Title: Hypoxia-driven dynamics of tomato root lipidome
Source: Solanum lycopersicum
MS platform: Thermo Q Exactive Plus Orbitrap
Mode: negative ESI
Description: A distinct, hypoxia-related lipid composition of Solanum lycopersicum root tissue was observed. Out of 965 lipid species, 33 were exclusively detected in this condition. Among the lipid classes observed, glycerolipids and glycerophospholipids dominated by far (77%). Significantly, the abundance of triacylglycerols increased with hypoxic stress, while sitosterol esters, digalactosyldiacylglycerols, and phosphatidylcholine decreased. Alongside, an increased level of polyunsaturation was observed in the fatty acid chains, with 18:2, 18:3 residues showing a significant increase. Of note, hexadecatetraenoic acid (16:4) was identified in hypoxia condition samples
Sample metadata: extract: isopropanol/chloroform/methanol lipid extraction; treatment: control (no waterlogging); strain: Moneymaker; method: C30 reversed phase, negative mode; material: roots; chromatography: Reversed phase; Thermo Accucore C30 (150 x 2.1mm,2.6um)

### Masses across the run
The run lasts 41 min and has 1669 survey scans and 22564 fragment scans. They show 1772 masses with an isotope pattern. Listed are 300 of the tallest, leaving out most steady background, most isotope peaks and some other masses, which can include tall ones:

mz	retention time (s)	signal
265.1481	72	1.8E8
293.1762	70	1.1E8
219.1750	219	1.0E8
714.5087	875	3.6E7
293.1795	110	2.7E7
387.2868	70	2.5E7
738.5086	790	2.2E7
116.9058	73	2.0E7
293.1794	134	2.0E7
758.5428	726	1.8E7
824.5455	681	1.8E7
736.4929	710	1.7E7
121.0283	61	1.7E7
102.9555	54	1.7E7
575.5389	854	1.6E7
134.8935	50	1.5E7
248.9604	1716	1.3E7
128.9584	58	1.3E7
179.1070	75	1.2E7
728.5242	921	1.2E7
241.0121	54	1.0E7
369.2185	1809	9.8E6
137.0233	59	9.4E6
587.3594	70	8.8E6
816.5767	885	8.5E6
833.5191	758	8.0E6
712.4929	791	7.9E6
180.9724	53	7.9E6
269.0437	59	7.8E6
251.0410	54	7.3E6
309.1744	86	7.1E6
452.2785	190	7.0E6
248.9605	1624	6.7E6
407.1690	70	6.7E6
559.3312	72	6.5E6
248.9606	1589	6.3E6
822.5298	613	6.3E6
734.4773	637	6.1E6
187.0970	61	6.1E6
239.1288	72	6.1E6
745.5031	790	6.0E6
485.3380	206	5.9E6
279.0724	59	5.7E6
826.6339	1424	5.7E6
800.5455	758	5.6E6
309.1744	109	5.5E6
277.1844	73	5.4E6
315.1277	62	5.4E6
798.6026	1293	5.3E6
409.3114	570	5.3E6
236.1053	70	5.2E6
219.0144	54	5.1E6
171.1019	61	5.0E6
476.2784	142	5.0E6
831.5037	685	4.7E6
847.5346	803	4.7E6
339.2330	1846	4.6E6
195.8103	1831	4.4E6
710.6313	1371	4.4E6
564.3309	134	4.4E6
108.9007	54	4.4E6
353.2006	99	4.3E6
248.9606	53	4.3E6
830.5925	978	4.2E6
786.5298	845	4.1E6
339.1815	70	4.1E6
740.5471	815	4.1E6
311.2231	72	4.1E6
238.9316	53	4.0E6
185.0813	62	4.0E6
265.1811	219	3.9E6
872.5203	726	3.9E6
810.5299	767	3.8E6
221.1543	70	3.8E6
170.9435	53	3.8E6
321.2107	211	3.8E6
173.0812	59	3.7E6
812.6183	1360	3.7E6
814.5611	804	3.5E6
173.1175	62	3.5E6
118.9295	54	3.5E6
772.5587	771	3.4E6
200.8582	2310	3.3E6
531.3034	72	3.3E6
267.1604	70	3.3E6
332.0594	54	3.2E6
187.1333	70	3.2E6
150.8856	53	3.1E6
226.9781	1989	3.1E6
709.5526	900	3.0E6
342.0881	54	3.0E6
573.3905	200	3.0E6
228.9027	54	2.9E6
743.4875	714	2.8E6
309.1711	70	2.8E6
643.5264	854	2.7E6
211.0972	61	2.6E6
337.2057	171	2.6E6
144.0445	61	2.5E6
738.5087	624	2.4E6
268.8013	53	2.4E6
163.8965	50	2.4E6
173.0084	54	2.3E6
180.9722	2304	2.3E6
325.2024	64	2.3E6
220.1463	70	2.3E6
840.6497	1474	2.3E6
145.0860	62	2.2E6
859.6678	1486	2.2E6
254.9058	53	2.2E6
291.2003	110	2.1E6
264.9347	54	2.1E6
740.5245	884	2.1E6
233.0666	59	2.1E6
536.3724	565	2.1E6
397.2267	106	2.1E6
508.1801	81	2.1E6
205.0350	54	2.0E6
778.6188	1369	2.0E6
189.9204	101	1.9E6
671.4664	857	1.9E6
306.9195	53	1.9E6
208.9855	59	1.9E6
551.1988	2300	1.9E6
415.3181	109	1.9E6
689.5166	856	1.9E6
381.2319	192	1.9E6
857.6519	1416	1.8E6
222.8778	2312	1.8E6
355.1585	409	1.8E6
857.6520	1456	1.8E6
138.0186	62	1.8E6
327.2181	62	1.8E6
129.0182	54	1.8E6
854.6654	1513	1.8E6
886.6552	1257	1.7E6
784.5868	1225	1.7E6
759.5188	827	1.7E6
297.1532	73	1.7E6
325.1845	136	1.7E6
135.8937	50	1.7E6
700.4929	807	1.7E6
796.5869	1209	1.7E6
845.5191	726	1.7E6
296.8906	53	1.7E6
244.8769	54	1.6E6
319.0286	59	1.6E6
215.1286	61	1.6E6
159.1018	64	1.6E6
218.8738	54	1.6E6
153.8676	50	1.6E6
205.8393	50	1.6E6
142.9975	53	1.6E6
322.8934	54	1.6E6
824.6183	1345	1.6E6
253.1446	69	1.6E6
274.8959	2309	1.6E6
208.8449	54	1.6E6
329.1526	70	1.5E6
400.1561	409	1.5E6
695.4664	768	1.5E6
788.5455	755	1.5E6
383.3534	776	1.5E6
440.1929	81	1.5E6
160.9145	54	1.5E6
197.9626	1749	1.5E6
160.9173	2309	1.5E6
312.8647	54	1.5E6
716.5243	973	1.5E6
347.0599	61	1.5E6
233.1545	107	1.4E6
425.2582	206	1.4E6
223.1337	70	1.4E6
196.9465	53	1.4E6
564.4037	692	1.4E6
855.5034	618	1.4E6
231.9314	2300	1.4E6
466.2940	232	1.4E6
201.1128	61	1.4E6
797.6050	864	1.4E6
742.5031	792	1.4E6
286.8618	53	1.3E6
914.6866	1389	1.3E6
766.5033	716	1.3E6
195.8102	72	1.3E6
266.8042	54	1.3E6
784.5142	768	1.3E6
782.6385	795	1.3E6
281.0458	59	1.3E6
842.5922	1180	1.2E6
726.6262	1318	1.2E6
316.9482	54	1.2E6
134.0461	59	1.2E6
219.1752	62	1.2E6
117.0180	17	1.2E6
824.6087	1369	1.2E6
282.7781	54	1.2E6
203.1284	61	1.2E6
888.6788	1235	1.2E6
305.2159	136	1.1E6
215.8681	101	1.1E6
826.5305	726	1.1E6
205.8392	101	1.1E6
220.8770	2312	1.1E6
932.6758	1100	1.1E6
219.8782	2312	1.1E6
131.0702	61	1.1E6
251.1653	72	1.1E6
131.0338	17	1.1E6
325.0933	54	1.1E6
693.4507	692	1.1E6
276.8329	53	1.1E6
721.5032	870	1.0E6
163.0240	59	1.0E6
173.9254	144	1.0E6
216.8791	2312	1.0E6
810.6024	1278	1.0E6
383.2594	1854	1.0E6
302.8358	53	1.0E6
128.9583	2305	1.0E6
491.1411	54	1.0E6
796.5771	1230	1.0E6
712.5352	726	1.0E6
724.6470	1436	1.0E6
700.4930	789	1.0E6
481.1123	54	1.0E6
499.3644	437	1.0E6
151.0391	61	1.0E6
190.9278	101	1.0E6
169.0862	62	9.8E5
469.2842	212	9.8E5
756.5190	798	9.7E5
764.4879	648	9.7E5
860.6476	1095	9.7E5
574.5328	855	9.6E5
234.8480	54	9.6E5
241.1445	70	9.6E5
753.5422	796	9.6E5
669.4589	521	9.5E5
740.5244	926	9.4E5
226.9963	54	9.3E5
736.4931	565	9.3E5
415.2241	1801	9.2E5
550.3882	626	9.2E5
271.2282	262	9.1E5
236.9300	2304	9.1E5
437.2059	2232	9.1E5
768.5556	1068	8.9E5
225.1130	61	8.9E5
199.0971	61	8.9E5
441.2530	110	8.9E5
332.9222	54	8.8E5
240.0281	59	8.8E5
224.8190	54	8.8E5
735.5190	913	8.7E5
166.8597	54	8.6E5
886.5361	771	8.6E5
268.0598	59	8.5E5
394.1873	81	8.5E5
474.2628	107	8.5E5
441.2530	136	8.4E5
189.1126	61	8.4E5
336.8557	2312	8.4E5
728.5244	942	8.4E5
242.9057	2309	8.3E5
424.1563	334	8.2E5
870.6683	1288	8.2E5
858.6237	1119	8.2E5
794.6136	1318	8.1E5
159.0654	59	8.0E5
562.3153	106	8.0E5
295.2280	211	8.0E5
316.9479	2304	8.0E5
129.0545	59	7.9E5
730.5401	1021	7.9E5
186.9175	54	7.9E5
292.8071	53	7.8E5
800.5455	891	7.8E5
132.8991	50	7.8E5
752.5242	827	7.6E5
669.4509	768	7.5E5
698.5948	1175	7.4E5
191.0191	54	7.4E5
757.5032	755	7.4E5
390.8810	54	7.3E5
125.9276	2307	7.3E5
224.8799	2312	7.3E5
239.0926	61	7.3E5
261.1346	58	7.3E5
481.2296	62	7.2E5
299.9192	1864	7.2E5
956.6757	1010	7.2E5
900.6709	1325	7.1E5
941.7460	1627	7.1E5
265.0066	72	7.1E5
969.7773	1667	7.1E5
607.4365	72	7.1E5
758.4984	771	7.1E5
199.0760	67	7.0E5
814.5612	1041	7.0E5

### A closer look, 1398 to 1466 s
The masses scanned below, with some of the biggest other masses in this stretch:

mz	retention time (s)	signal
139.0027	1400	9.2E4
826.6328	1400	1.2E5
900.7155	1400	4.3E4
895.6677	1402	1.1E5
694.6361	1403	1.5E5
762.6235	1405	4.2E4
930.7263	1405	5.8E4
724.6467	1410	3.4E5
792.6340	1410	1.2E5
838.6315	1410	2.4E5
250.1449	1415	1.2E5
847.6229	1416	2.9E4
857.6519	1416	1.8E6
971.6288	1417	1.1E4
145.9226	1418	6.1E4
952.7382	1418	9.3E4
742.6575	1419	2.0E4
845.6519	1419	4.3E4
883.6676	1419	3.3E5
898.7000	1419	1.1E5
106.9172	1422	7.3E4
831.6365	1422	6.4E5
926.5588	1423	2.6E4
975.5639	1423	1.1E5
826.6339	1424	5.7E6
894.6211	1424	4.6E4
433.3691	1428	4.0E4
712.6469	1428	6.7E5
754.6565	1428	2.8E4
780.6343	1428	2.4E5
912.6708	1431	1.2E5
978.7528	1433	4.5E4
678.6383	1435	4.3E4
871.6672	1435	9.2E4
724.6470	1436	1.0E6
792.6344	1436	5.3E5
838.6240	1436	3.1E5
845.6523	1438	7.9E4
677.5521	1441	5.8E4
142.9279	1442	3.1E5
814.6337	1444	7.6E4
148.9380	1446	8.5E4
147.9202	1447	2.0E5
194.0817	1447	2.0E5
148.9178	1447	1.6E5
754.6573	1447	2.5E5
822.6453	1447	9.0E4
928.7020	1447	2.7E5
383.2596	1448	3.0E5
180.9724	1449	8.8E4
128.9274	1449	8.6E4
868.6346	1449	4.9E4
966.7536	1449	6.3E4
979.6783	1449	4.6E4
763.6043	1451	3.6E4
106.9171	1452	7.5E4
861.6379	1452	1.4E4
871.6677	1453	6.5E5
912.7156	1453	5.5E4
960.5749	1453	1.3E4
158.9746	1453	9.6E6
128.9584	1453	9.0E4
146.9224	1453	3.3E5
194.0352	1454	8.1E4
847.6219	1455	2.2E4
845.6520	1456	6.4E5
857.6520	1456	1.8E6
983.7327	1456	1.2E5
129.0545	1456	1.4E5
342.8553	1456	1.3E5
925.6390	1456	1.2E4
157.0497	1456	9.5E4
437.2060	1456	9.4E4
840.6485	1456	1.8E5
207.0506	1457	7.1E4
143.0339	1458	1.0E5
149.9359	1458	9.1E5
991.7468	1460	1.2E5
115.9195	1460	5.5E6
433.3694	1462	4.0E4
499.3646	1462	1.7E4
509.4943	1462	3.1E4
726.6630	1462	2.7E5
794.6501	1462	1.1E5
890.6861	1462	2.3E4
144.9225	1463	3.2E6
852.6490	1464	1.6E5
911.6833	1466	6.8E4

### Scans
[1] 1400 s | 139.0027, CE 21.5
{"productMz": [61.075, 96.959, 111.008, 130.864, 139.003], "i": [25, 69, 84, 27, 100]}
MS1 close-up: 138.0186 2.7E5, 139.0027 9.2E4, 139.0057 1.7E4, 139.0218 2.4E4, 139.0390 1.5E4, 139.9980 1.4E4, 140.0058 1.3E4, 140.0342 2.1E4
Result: Reads as inorganic or metal-containing ion. A better scan would help confirm this.

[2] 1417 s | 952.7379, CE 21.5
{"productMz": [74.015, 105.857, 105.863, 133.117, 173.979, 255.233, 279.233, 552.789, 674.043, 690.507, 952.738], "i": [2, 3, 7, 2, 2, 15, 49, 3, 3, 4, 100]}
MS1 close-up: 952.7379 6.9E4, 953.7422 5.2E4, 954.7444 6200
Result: Likely formula C55H104NO9P ([M-H]-, ion C55H103NO9P-).
Peaks: 255.233 C16H31O2- | 279.233 C18H31O2- | 690.507 C37H73NO8P- | 952.738 precursor

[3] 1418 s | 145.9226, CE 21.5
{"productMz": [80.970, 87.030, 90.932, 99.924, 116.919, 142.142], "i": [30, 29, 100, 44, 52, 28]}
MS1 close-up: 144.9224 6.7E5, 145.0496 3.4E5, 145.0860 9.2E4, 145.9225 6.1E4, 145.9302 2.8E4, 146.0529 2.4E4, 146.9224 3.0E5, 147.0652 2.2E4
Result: Reads as inorganic or metal-containing ion. The spectrum may be mixed.

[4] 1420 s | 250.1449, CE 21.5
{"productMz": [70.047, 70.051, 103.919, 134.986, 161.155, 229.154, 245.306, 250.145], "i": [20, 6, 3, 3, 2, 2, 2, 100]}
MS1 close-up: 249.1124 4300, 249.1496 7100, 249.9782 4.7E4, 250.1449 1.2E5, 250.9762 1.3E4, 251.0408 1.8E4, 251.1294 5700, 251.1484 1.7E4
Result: Reads as inorganic or metal-containing ion. A better scan would help confirm this.

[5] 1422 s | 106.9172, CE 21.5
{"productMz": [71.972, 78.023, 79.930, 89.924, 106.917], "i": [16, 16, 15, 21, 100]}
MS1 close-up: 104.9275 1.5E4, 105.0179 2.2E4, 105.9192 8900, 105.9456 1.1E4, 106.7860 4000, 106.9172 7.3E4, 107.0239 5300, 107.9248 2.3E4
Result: Reads as inorganic or metal-containing ion.

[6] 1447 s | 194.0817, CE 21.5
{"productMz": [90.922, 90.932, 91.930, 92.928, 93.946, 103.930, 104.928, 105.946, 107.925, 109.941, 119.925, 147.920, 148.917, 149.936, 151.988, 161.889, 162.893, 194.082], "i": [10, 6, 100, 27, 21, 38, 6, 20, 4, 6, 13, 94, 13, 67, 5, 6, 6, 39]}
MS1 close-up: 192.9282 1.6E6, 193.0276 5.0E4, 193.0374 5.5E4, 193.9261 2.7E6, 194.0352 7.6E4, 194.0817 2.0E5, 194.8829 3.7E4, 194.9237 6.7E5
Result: Reads as inorganic or metal-containing ion. The spectrum may be mixed.

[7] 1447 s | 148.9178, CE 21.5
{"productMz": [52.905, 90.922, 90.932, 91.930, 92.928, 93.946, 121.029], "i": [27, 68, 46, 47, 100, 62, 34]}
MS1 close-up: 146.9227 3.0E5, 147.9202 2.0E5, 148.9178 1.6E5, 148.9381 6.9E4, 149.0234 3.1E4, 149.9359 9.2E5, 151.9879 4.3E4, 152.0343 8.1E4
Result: Reads as inorganic or metal-containing ion.

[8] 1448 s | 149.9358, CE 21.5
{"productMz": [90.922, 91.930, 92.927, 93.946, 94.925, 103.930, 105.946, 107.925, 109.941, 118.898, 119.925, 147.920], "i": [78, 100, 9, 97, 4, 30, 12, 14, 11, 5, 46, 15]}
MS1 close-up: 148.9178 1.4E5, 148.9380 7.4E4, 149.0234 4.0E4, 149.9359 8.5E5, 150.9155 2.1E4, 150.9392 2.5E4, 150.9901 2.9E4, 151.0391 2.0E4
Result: Reads as inorganic or metal-containing ion.

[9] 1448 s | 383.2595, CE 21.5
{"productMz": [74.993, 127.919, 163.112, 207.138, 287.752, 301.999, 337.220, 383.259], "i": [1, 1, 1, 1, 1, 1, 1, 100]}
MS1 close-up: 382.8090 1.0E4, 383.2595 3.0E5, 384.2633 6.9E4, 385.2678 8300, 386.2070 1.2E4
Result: Ion formula probably C25H35O3-.

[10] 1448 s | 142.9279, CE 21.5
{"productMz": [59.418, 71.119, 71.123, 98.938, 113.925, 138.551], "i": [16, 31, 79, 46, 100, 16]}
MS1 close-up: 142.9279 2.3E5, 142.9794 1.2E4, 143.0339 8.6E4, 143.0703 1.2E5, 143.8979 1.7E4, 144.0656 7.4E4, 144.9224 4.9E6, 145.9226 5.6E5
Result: Reads as inorganic or metal-containing ion. A better scan would help confirm this.

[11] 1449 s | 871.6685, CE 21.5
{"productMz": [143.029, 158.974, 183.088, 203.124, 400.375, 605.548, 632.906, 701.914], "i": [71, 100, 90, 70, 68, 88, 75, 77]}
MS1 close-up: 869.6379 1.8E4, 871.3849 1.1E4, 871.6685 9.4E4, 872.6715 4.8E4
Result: Ion formula probably C53H91O9-. A better scan would help confirm this. Some main peaks are unassigned, so the spectrum may be mixed.

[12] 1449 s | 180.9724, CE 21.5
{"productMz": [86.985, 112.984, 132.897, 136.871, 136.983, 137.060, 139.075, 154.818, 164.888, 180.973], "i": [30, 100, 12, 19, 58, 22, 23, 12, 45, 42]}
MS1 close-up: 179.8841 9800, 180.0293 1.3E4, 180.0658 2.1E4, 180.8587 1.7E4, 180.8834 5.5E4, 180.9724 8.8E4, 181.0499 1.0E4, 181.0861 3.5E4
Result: Reads as inorganic or metal-containing ion. The spectrum may be mixed.

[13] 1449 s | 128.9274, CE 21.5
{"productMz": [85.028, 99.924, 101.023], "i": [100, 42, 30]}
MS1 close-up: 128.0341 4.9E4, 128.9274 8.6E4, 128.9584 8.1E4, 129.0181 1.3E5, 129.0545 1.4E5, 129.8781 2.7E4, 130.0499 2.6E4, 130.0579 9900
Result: Reads as inorganic or metal-containing ion. A better scan would help confirm this. The spectrum may be mixed.

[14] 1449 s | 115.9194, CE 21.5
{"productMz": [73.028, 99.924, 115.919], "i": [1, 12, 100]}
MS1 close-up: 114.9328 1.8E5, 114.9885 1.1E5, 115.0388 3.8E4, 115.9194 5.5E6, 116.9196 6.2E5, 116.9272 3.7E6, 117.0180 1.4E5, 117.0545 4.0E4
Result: Reads as inorganic or metal-containing ion. A better scan would help confirm this.

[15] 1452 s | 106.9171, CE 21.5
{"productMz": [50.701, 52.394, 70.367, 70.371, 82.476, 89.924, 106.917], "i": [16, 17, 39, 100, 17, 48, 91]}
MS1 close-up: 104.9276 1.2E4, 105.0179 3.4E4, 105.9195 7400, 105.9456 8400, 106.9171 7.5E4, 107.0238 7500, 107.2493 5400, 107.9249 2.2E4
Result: Reads as inorganic or metal-containing ion. A better scan would help confirm this.

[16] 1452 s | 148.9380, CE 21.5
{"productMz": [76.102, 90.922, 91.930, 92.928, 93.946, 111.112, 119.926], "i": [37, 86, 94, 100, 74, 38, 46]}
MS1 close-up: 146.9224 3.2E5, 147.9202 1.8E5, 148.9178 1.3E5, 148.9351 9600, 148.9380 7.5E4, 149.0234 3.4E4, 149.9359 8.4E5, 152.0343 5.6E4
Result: Reads as inorganic or metal-containing ion. The spectrum may be mixed.

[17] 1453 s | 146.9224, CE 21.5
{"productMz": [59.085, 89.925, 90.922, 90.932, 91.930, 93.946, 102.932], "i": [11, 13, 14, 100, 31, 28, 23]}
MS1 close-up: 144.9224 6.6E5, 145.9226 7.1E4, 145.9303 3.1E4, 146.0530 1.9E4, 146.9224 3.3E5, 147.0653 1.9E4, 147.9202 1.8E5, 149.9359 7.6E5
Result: Reads as inorganic or metal-containing ion.

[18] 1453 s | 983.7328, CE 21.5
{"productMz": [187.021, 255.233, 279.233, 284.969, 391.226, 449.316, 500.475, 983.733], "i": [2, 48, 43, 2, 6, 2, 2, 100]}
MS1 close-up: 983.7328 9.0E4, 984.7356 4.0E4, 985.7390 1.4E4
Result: Likely formula C56H105O11P ([M-H]-, ion C56H104O11P-).
Peaks: 255.233 C16H31O2- | 279.233 C18H31O2- | 391.226 C19H36O6P- | 983.733 precursor
Ranked candidates for C56H105O11P [M-H]-: CCCCCC=CCC=CCCCCCCCC(=O)OC(COC(=O)CCCCCCCCCCCCCCC)COP(=O)(O)OCC(CO)OC(=O)CCCCCCCCCCCCCCC: 0.11 | CCCCCC=CCC=CCCCCCCCC(=O)OCC(COP(=O)(O)OCC(CO)OC(=O)CCCCCCCCCCCCCCC)OC(=O)CCCCCCCCCCCCCCC: 0.09 | CCCCCC=CCC=CCCCCCCCC(=O)OC(COC(=O)CCCCCCCCCCCCCCC)COP(=O)(O)OCC(O)COC(=O)CCCCCCCCCCCCCCC (in silico): 0.07 | CCCCCC=CCC=CCCCCCCCC(=O)OC(COC(=O)CCCCCCCCCCCCC)COP(=O)(O)OCC(CO)OC(=O)CCCCCCCCCCCCCCCCC: 0.03 | not listed: 0.70

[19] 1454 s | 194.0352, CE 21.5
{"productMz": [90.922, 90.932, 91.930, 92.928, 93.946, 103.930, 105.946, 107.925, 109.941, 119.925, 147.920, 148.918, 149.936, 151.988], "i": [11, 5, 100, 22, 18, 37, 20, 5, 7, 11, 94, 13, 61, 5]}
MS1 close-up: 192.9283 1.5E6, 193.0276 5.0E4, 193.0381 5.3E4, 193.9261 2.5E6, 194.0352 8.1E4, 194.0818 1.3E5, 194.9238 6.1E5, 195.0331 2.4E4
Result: Reads as inorganic or metal-containing ion. The spectrum may be mixed.

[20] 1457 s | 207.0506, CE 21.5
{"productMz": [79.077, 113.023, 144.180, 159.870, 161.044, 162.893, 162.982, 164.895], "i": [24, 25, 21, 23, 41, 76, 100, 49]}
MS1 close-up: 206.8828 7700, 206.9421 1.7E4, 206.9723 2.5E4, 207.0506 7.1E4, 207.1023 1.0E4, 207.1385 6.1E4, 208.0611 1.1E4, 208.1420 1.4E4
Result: Reads as inorganic or metal-containing ion. The spectrum may be mixed.

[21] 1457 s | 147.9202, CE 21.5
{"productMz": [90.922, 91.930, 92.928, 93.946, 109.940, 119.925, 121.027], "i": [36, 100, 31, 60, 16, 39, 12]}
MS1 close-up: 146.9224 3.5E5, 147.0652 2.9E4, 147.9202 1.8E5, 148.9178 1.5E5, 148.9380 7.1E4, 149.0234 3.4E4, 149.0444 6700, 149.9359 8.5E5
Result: Reads as inorganic or metal-containing ion.

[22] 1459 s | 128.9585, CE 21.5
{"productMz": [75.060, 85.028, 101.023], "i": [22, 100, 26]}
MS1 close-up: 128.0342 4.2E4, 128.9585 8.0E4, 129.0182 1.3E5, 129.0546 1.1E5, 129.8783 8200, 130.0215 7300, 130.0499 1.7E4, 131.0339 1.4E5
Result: Reads as inorganic or metal-containing ion. A better scan would help confirm this. The spectrum may be mixed.

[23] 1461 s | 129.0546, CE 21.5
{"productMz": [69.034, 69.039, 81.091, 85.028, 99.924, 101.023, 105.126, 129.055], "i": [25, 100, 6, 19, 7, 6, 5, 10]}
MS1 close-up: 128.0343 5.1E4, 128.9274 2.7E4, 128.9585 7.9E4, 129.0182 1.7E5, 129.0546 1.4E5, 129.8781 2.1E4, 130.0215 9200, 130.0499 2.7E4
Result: Not annotated. The spectrum may be mixed.

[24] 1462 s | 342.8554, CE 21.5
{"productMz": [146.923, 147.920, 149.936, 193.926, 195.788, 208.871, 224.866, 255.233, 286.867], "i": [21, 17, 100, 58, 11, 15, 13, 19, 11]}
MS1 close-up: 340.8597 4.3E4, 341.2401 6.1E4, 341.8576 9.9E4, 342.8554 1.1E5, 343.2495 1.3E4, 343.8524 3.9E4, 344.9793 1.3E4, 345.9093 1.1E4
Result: Reads as inorganic or metal-containing ion.

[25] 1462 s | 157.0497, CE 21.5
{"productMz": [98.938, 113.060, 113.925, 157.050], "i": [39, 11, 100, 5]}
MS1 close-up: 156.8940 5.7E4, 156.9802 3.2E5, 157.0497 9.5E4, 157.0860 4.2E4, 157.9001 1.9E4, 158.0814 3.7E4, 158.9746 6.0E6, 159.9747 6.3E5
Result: Reads as inorganic or metal-containing ion. The spectrum may be mixed.

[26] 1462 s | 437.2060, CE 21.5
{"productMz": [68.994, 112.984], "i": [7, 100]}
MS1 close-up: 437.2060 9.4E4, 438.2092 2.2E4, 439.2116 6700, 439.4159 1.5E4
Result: Ion formula probably C23H30N2NaO5-. Another ion of the same compound would help confirm this.

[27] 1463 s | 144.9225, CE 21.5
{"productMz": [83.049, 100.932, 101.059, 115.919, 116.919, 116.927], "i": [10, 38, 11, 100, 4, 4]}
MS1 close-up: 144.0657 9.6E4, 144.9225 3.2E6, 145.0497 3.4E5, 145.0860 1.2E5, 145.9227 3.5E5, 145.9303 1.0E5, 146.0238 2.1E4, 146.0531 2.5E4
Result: Reads as inorganic or metal-containing ion.

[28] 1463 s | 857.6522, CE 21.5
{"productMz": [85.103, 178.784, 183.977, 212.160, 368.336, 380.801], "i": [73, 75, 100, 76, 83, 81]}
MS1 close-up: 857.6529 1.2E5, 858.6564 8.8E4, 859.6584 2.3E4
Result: Ion formula probably C52H89O9-. A better scan would help confirm this. Some main peaks are unassigned, so the spectrum may be mixed.

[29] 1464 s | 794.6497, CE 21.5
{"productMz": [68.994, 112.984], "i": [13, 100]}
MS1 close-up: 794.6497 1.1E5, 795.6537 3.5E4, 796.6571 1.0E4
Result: Ion formula probably C45H89NNaO8-. Another ion of the same compound would help confirm this.

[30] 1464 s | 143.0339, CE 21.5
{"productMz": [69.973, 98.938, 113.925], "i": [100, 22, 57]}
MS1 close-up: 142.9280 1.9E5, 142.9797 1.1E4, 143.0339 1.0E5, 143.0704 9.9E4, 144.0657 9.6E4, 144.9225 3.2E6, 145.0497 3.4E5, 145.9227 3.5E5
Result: Reads as inorganic or metal-containing ion. A better scan would help confirm this. The spectrum may be mixed.

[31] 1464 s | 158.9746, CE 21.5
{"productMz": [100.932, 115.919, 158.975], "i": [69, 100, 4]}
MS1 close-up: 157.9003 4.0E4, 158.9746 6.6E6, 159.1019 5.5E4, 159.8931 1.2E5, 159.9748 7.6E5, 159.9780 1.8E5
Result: Reads as inorganic or metal-containing ion.

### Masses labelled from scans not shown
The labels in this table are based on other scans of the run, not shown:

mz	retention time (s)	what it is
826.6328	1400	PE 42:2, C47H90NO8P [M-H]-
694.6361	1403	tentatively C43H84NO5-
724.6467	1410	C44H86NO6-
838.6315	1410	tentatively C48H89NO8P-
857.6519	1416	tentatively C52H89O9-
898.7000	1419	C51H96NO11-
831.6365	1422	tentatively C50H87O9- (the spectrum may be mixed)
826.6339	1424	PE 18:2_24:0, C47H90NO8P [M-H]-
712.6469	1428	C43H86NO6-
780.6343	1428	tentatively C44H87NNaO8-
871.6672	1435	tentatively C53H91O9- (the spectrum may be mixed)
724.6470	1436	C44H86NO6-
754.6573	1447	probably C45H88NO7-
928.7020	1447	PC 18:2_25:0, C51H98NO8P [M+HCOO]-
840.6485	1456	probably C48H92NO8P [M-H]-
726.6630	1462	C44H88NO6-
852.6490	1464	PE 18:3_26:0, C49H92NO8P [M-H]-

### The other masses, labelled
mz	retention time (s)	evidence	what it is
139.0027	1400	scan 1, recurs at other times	probably an inorganic or metal-containing ion (perhaps background, or a peak's tail)
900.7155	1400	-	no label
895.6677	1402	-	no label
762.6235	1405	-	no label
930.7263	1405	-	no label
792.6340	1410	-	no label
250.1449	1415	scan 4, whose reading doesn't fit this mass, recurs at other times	no label (perhaps background, or a peak's tail)
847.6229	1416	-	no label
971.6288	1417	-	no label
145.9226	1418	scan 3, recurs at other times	probably an inorganic or metal-containing ion (perhaps background, or a peak's tail)
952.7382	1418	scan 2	probably C55H104NO9P [M-H]-
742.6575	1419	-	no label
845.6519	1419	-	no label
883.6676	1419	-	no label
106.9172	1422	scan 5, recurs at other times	probably an inorganic or metal-containing ion (perhaps background, or a peak's tail)
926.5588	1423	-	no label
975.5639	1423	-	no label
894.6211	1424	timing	probably [M-H+HCOONa]- of the molecule that gives 826.6339 (PE 18:2_24:0)
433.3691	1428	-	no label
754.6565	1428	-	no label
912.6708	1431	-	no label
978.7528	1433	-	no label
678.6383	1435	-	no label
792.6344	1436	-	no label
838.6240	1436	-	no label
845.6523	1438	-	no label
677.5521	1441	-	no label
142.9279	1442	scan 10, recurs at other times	probably an inorganic or metal-containing ion (perhaps background, or a peak's tail)
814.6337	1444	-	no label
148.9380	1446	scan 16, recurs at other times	probably an inorganic or metal-containing ion (perhaps background, or a peak's tail)
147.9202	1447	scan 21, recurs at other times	probably an inorganic or metal-containing ion (perhaps background, or a peak's tail)
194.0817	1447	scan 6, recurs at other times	probably an inorganic or metal-containing ion (perhaps background, or a peak's tail)
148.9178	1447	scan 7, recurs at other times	probably an inorganic or metal-containing ion (perhaps background, or a peak's tail)
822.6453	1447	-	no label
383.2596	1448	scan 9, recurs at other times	tentatively C25H35O3- (perhaps background, or a peak's tail)
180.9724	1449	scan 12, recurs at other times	probably an inorganic or metal-containing ion (perhaps background, or a peak's tail)
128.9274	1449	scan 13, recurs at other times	probably an inorganic or metal-containing ion (perhaps background, or a peak's tail)
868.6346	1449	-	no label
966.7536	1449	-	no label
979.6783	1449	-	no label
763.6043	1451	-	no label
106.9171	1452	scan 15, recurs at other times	probably an inorganic or metal-containing ion (perhaps background, or a peak's tail)
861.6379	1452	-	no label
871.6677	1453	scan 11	tentatively C53H91O9- (the spectrum may be mixed)
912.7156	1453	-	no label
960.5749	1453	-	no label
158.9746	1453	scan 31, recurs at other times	probably an inorganic or metal-containing ion (perhaps background, or a peak's tail)
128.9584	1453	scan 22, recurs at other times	probably an inorganic or metal-containing ion (perhaps background, or a peak's tail)
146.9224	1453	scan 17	probably an inorganic or metal-containing ion
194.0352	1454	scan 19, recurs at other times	probably an inorganic or metal-containing ion (perhaps background, or a peak's tail)
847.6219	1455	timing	probably [M+Cl]- of the molecule that gives 857.6520 (tentatively C51H88O7)
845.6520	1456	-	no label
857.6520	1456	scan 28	tentatively C52H89O9- (the spectrum may be mixed), which with 847.6219 and 925.6390 fits [M+HCOO]- of C51H88O7
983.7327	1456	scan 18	probably C56H105O11P [M-H]-
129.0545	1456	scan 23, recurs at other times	no label (perhaps background, or a peak's tail)
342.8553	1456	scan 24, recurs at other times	probably an inorganic or metal-containing ion (perhaps background, or a peak's tail)
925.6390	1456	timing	probably [M+HCOO+HCOONa]- of the molecule that gives 857.6520 (tentatively C51H88O7)
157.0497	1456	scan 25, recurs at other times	probably an inorganic or metal-containing ion (perhaps background, or a peak's tail)
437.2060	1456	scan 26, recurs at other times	tentatively C23H30N2NaO5- (perhaps background, or a peak's tail)
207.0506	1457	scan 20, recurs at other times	probably an inorganic or metal-containing ion (perhaps background, or a peak's tail)
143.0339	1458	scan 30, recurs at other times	probably an inorganic or metal-containing ion (perhaps background, or a peak's tail)
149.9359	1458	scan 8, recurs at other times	probably an inorganic or metal-containing ion (perhaps background, or a peak's tail)
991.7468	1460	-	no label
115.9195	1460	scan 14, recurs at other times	probably an inorganic or metal-containing ion (perhaps background, or a peak's tail)
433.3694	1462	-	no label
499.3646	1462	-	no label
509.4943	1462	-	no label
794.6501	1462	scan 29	tentatively C45H89NNaO8-
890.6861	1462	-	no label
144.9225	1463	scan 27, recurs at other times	probably an inorganic or metal-containing ion (perhaps background, or a peak's tail)
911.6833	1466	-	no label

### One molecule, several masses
- At 1424 s, 2 masses probably come from one molecule, PE 18:2_24:0 (C47H90NO8P): 826.6339 [M-H]- and 894.6211 [M-H+HCOONa]-.
- At 1456 s, 3 masses probably come from one molecule, C51H88O7: 857.6520 [M+HCOO]-, 847.6219 [M+Cl]- and 925.6390 [M+HCOO+HCOONa]-.